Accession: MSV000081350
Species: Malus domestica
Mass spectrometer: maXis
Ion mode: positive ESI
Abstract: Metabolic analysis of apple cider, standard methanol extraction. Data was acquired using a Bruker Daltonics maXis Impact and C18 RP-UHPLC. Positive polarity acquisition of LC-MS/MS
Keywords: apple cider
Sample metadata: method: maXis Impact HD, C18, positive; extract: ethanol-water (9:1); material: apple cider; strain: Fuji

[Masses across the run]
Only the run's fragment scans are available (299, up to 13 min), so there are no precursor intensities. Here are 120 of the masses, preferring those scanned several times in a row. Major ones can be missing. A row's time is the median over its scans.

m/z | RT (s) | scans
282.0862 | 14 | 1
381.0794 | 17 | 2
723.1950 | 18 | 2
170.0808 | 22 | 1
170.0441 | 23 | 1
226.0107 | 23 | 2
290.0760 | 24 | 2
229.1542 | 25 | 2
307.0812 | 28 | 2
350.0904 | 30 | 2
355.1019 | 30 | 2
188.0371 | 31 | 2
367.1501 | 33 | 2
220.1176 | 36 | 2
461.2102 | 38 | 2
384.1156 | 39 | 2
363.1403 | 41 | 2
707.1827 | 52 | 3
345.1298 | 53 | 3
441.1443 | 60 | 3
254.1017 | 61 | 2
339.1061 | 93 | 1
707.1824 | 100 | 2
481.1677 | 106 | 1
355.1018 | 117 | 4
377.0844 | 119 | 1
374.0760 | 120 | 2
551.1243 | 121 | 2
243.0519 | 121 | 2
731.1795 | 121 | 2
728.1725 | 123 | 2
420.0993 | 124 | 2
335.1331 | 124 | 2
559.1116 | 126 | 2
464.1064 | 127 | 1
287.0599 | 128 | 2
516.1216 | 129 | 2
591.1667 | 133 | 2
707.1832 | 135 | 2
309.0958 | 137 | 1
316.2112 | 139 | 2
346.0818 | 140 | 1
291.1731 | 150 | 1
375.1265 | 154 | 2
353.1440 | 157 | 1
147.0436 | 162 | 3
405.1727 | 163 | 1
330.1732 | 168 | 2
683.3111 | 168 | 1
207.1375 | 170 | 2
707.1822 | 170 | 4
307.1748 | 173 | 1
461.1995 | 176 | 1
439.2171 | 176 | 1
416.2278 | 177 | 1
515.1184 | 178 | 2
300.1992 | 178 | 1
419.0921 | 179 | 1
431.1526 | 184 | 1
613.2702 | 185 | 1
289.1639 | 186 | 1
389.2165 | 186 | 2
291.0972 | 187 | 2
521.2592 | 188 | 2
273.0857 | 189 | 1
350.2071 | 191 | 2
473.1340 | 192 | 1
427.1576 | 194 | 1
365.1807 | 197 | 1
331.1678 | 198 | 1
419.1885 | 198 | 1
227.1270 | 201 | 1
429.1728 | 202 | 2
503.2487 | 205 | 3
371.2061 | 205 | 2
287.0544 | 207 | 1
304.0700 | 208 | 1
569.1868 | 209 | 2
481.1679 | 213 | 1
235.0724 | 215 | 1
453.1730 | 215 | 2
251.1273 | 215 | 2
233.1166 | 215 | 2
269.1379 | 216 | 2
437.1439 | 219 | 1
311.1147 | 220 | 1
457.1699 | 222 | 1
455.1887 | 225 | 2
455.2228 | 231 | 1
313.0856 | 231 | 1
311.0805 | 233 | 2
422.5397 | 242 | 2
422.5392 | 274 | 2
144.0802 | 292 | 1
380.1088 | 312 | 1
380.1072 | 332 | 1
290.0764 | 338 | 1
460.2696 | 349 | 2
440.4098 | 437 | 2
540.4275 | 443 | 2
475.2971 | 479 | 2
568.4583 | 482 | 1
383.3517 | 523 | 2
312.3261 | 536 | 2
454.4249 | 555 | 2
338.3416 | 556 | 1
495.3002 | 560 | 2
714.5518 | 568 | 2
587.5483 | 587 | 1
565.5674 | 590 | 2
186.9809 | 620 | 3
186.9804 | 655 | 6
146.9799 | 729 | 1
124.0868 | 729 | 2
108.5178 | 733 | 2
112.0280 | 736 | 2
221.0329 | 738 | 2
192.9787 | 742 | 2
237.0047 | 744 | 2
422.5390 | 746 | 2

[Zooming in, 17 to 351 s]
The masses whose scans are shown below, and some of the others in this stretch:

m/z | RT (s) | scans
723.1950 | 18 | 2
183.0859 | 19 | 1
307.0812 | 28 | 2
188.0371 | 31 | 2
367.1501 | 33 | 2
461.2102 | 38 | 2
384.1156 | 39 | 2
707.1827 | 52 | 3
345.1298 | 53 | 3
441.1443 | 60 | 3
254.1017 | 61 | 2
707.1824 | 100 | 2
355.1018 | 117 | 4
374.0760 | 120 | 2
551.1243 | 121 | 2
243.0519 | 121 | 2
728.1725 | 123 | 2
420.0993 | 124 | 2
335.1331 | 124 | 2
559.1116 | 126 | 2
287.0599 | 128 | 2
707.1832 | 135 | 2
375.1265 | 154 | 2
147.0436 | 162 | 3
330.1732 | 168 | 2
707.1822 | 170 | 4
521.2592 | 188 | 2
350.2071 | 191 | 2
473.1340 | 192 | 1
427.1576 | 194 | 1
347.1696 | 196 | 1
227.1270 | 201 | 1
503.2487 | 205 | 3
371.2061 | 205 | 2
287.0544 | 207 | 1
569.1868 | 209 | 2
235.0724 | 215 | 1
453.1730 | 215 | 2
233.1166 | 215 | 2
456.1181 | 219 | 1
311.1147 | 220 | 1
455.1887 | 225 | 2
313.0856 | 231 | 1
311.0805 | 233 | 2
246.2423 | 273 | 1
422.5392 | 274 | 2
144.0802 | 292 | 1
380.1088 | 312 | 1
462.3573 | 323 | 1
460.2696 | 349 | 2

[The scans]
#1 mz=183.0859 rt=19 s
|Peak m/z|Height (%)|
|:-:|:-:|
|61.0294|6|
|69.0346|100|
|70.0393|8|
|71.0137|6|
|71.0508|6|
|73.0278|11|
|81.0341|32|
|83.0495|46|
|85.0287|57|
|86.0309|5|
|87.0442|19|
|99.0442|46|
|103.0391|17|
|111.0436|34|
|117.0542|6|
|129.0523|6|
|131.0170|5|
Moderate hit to Mannitol, OCC(O)C(O)C(O)C(O)CO; C6H14O6 as [M+H]+. The formula is firmer than the structure. (Organooxygen compounds).
Fragment ions: m/z 117.0542 C5H9O3+ | m/z 111.0436 C6H7O2+ | m/z 103.0391 C4H7O3+ | m/z 99.0442 C5H7O2+ | m/z 87.0442 C4H7O2+ | m/z 85.0287 C4H5O2+ | m/z 83.0495 C5H7O+ | m/z 81.0341 C5H5O+ | m/z 73.0278 C3H5O2+

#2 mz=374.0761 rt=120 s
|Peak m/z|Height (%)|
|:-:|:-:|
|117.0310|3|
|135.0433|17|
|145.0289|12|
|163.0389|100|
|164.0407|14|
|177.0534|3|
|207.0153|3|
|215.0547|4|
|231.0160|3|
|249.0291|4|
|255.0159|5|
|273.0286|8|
C15H15F3N3O3S+ fits the precursor's mass; [M+H]+ of C15H14F3N3O3S. Structure not assigned.
Fragment ions: m/z 135.0433 C8H7O2+

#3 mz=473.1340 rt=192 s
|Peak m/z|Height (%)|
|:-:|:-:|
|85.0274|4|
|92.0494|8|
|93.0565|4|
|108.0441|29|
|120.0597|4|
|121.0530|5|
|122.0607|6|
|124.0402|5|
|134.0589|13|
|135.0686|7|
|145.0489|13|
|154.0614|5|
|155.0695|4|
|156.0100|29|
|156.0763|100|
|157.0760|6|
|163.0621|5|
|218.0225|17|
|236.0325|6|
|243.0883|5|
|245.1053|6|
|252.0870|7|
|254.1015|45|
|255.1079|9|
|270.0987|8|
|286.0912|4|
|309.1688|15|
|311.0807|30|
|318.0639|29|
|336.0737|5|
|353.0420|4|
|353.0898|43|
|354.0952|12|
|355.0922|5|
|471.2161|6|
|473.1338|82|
Likely formula C18H24N4O9S ([M+H]+, ion C18H25N4O9S+). (p = 0.99). Class: Benzene and substituted derivatives.
Fragment ions: m/z 473.1338 C18H25N4O9S+ (precursor) | m/z 353.0420 C14H13N2O7S+ loss of C4H12N2O2 | m/z 336.0737 C12H18NO8S+ loss of C6H7N3O | m/z 318.0639 C12H16NO7S+ loss of C6H9N3O2 | m/z 311.0807 C12H15N4O4S+ loss of C6H10O5 | m/z 254.1015 C12H16NO5+ | m/z 252.0870 C12H14NO5+ | m/z 245.1053 C9H17N4O2S+ | m/z 157.0760 C10H9N2+ | m/z 156.0763 C6H10N3O2+ | m/z 156.0100 C4H4N4OS+• | m/z 155.0695 C8H11O3+ | m/z 154.0614 C6H8N3O2+ | m/z 145.0489 C6H9O4+ | m/z 134.0589 C8H8NO+ | m/z 122.0607 C7H8NO+ | m/z 108.0441 C6H6NO+ | m/z 92.0494 C6H6N+ | m/z 85.0274 C4H5O2+
Possible structures for C18H24N4O9S [M+H]+ (probability): COc1cc(NS(=O)(=O)c2ccc(NC3OC(CO)C(O)C(O)C3O)cc2)nc(OC)n1 (in silico): 0.18 | something else: 0.82

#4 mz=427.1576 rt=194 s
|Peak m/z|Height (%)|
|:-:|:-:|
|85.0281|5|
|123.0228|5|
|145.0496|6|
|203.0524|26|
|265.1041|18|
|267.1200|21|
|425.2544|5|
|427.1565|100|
Likely formula C18H28O10 ([M+Na]+, ion C18H28NaO10+). (p = 0.94).
Fragment ions: m/z 427.1565 C18H28NaO10+ (precursor) | m/z 267.1200 C12H20NaO5+ loss of C6H8O5 | m/z 265.1041 C12H18NaO5+ loss of C6H10O5 | m/z 203.0524 C6H12NaO6+ | m/z 145.0496 C6H9O4+ | m/z 85.0281 C4H5O2+
Possible structures for C18H28O10 [M+Na]+ (probability): CC(=CC=CCC(C)C(CC(=O)O)OC1OC(CO)C(O)C(O)C1O)C(=O)O: 0.06 | COc1cc(C(O)C(C)OC2OC(CO)C(O)C(O)C2O)cc(OC)c1OC: 0.04 | something else: 0.90

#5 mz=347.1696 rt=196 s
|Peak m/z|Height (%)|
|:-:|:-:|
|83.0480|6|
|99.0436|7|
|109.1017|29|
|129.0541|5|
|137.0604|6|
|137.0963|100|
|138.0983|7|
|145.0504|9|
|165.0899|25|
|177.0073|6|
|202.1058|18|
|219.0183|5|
Composition C16H27O8+; not identified further. (p = 0.99).
Fragment ions: m/z 165.0899 C10H13O2+ loss of C6H14O6 | m/z 137.0963 C9H13O+ | m/z 137.0604 C8H9O2+ | m/z 129.0541 C6H9O3+ | m/z 109.1017 C8H13+ | m/z 99.0436 C5H7O2+ | m/z 83.0480 C5H7O+

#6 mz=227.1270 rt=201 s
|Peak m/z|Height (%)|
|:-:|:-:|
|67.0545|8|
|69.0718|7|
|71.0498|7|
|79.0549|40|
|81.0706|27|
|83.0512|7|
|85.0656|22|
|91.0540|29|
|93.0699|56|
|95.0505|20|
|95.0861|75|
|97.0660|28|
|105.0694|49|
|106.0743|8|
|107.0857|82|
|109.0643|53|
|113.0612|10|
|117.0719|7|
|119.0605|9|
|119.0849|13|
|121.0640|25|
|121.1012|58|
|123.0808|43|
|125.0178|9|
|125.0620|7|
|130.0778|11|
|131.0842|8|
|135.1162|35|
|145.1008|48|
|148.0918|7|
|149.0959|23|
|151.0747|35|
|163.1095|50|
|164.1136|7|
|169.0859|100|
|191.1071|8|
Likely formula C12H18O4 ([M+H]+, ion C12H19O4+). (p = 0.88).
Fragment ions: m/z 191.1071 C12H15O2+ loss of 2 H2O | m/z 169.0859 C9H13O3+ loss of C3H6O | m/z 151.0747 C9H11O2+ loss of C3H8O2 | m/z 149.0959 C10H13O+ loss of C2H6O3 | m/z 145.1008 C11H13+ | m/z 135.1162 C10H15+ loss of C2H4O4 | m/z 130.0778 C10H10+• | m/z 123.0808 C8H11O+ loss of C4H8O3 | m/z 121.1012 C9H13+ loss of C3H6O4 | m/z 121.0640 C8H9O+ loss of C4H10O3 | m/z 119.0849 C9H11+ loss of C3H8O4 | m/z 109.0643 C7H9O+ loss of C5H10O3 | m/z 107.0857 C8H11+ loss of C4H8O4 | m/z 105.0694 C8H9+ loss of C4H10O4 | m/z 95.0861 C7H11+ loss of C5H8O4 | m/z 93.0699 C7H9+ loss of C5H10O4 | m/z 91.0540 C7H7+ loss of C5H12O4 | m/z 81.0706 C6H9+ loss of C6H10O4 | m/z 79.0549 C6H7+ loss of C6H12O4 | m/z 71.0498 C4H7O+ loss of C8H12O3 | m/z 67.0545 C5H7+ loss of C7H12O4

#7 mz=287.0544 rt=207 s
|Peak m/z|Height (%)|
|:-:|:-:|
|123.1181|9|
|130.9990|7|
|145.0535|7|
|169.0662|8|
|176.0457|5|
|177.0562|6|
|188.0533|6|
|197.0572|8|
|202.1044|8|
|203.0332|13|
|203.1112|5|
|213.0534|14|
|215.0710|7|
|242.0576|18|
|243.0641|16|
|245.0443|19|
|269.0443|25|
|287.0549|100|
Composition C15H11O6+; not identified further. (p = 1.00).
Fragment ions: m/z 287.0549 C15H11O6+ (precursor) | m/z 269.0443 C15H9O5+ loss of H2O | m/z 245.0443 C13H9O5+ loss of C2H2O | m/z 243.0641 C14H11O4+ loss of CO2 | m/z 242.0576 C14H10O4+• | m/z 215.0710 C13H11O3+ loss of C2O3 | m/z 213.0534 C13H9O3+ loss of C2H2O3 | m/z 203.0332 C11H7O4+ loss of C4H4O2 | m/z 176.0457 C10H8O3+•

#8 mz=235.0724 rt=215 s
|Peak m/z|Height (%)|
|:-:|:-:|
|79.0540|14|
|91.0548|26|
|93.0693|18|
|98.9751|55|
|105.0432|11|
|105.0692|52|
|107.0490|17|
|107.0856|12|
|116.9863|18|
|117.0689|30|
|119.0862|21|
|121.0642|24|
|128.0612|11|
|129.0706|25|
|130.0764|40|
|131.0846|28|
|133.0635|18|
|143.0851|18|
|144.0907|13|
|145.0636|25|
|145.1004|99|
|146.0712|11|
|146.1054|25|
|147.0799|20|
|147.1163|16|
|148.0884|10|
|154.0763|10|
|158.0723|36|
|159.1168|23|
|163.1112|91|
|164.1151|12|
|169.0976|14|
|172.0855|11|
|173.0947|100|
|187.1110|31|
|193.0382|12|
Low-mass fragments fit 143.0851 C11H11+, 131.0846 C10H11+, 117.0689 C9H9+, 107.0856 C8H11+, 107.0490 C7H7O+, 105.0692 C8H9+, 93.0693 C7H9+, 91.0548 C7H7+, 79.0540 C6H7+.

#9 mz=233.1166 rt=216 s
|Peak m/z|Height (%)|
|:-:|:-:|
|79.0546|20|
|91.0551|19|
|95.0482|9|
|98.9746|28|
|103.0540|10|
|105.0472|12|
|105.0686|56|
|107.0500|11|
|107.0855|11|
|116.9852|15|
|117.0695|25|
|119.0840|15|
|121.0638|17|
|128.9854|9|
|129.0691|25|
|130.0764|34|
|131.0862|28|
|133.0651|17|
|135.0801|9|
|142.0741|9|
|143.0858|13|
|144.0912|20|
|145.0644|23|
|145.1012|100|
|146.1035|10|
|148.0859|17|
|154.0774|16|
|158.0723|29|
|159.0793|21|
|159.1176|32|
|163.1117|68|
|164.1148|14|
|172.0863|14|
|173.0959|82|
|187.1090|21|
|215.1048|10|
Likely formula C14H16O3 ([M+H]+, ion C14H17O3+). (p = 0.78).
Fragment ions: m/z 173.0959 C12H13O+ loss of C2H4O2 | m/z 163.1117 C11H15O+ loss of C3H2O2 | m/z 159.0793 C11H11O+ loss of C3H6O2 | m/z 158.0723 C11H10O+• | m/z 154.0774 C12H10+• | m/z 145.1012 C11H13+ loss of C3H4O3 | m/z 145.0644 C10H9O+ loss of C4H8O2 | m/z 143.0858 C11H11+ loss of C3H6O3 | m/z 135.0801 C9H11O+ loss of C5H6O2 | m/z 133.0651 C9H9O+ loss of C5H8O2 | m/z 131.0862 C10H11+ loss of C4H6O3 | m/z 129.0691 C10H9+ loss of C4H8O3 | m/z 121.0638 C8H9O+ loss of C6H8O2 | m/z 117.0695 C9H9+ loss of C5H8O3 | m/z 107.0855 C8H11+ loss of C6H6O3 | m/z 103.0540 C8H7+ loss of C6H10O3 | m/z 95.0482 C6H7O+ loss of C8H10O2 | m/z 79.0546 C6H7+ loss of C8H10O3

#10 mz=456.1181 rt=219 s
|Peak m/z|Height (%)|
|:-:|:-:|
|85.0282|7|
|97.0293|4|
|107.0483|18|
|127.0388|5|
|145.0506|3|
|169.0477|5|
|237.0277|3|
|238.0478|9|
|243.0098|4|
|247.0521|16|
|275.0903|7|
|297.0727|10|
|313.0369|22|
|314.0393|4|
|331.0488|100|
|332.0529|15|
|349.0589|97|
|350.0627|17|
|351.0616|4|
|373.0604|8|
Low-mass fragments fit 85.0282 C4H5O2+.

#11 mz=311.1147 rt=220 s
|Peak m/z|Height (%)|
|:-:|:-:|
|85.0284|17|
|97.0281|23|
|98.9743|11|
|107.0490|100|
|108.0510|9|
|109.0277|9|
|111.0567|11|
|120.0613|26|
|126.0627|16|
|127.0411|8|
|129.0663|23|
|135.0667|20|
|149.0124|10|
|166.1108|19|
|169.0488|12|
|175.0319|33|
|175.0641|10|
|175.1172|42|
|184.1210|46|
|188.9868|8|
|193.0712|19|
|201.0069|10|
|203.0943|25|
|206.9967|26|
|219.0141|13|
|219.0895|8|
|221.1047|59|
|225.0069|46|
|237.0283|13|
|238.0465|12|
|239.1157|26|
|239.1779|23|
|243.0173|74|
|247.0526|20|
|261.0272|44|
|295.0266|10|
Low-mass fragments fit 107.0490 C7H7O+, 85.0284 C4H5O2+.

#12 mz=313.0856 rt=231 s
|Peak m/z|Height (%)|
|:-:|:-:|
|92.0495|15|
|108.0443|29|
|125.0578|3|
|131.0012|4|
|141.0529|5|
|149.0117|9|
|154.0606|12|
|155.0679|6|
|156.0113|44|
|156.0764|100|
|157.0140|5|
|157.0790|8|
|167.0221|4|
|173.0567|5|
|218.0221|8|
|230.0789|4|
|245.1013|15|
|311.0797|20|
Low-mass fragments fit 108.0443 C6H6NO+, 92.0495 C6H6N+.

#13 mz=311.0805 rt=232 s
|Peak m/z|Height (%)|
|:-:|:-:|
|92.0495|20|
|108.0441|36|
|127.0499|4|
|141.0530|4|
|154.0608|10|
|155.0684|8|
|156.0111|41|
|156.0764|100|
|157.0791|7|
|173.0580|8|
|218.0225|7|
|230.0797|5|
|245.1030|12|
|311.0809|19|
Likely Sulfadimethoxine, COc1cc(NS(=O)(=O)c2ccc(N)cc2)nc(OC)n1 (C12H14N4O4S, [M+H]+). (p = 0.79). Class: Benzene and substituted derivatives.
Fragment ions: m/z 311.0809 C12H15N4O4S+ (precursor) | m/z 245.1030 C12H13N4O2+ loss of H2O2S | m/z 218.0225 C6H8N3O4S+ loss of C6H7N | m/z 156.0764 C6H10N3O2+ loss of C6H5NO2S | m/z 156.0111 C6H6NO2S+ loss of C6H9N3O2 | m/z 154.0608 C6H8N3O2+ loss of C6H7NO2S | m/z 108.0441 C6H6NO+ | m/z 92.0495 C6H6N+
Possible structures for C12H14N4O4S [M+H]+ (probability): Sulfadimethoxine, COc1cc(NS(=O)(=O)c2ccc(N)cc2)nc(OC)n1: 0.79 | sulphamoprine, COc1cc(OC)nc(NS(=O)(=O)c2ccc(N)cc2)n1: 0.09 | Sulfadoxine, COc1ncnc(NS(=O)(=O)c2ccc(N)cc2)c1OC: 0.05 | something else: 0.07

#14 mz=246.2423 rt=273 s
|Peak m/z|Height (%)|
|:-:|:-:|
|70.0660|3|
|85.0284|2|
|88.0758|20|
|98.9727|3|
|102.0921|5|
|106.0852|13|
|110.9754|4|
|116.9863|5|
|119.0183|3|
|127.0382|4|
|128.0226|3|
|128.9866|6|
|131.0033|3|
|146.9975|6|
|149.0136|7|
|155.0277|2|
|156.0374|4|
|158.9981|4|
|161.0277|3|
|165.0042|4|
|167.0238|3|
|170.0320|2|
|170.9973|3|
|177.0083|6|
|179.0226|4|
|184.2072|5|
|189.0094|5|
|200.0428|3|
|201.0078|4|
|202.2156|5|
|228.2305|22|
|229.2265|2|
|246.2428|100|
Composition C14H32NO2+; not identified further. A better scan would help confirm this.

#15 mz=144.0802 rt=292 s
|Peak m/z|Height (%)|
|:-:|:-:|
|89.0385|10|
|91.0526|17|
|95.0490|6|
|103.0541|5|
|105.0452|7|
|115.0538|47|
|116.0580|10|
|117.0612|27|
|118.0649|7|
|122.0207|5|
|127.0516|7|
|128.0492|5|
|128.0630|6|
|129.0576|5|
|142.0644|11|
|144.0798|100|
Composition C10H10N+; not identified further.

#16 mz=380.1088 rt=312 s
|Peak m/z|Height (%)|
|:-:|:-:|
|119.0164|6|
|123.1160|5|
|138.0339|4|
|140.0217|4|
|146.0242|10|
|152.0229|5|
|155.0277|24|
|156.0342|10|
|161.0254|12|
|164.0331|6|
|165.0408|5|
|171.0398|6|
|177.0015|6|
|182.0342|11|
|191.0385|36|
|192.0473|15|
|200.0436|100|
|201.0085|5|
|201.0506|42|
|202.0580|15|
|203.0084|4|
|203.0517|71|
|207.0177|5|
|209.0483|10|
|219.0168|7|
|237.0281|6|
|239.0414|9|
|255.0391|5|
Low-mass fragments fit 171.0398 C6H7N2O4+, 123.1160 C9H15+.

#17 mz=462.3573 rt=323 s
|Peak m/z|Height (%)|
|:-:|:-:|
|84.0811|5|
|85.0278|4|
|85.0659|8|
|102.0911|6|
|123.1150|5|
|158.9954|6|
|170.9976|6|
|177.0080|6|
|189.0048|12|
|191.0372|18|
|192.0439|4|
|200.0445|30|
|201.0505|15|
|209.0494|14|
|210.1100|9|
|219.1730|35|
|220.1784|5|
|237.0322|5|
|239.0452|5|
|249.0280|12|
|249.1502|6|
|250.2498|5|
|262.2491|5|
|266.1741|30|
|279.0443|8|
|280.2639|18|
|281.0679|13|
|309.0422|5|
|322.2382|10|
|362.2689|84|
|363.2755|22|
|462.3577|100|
Likely formula C28H47NO4 ([M+H]+, ion C28H48NO4+). (p = 0.74).
Fragment ions: m/z 462.3577 C28H48NO4+ (precursor) | m/z 363.2755 C22H37NO3+• | m/z 362.2689 C22H36NO3+ loss of C6H12O | m/z 322.2382 C19H32NO3+ loss of C9H16O | m/z 280.2639 C18H34NO+ loss of C10H14O3 | m/z 266.1741 C15H24NO3+ loss of C13H24O | m/z 219.1730 C15H23O+ | m/z 102.0911 C5H12NO+ | m/z 85.0278 C4H5O2+ | m/z 84.0811 C5H10N+
Possible structures for C28H47NO4 [M+H]+ (probability): CC(C)(C)c1cc(CCC(=O)OCCN2C(C)(C)CC(O)CC2(C)C)cc(C(C)(C)C)c1O (in silico): 0.15 | CCCCc1cc(CCC(=O)OCCN2C(C)(C)CC(O)CC2(C)C)cc(CCCC)c1O: 0.12 | something else: 0.73

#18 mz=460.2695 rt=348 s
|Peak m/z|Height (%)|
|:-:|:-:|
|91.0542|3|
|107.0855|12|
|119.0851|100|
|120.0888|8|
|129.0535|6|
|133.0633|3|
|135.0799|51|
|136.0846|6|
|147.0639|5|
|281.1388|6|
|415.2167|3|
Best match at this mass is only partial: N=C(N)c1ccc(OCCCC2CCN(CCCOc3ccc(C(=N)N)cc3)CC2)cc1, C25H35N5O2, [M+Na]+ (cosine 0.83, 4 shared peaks). Low-mass fragments fit 119.0851 C9H11+, 107.0855 C8H11+.

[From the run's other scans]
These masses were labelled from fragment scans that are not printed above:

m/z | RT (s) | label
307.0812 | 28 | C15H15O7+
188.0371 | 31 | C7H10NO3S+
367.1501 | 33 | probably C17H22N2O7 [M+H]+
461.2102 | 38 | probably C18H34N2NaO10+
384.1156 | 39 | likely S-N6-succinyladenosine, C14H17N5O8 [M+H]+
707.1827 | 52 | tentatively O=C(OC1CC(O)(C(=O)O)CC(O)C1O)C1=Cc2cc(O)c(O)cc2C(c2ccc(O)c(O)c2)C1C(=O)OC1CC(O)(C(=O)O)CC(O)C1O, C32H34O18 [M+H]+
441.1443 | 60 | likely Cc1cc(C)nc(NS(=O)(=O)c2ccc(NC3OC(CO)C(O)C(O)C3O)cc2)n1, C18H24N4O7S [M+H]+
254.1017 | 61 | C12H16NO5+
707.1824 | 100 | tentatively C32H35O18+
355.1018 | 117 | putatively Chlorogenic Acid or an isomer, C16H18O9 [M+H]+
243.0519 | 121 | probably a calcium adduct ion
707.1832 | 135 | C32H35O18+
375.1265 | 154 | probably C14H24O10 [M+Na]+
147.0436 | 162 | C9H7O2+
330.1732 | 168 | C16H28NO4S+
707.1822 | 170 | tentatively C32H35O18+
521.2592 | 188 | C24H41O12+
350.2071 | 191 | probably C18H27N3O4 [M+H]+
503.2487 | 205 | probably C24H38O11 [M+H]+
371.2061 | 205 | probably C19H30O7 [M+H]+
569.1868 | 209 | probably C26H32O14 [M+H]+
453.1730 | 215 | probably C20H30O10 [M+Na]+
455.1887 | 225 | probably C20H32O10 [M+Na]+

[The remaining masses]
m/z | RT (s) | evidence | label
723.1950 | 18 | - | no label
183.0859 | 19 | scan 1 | tentatively Mannitol or an isomer, C6H14O6 [M+H]+
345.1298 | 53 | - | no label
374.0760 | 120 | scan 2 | probably C15H14F3N3O3S [M+H]+
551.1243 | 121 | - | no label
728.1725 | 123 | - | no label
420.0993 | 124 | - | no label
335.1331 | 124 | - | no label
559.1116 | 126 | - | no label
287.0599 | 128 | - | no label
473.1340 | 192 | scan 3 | probably C18H24N4O9S [M+H]+
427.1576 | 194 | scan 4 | probably C18H28O10 [M+Na]+
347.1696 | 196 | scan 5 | C16H27O8+
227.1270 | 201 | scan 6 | probably C12H18O4 [M+H]+
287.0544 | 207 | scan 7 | C15H11O6+
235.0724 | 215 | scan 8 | no label
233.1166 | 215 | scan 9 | probably C14H16O3 [M+H]+
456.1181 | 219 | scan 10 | no label
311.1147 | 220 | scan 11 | no label
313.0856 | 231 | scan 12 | no label
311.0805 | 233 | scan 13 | likely Sulfadimethoxine, C12H14N4O4S [M+H]+, often an added standard
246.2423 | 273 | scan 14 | probably C14H32NO2+
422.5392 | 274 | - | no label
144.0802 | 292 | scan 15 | probably C10H10N+
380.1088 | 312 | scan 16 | no label
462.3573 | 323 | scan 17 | probably C28H47NO4 [M+H]+
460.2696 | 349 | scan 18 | no label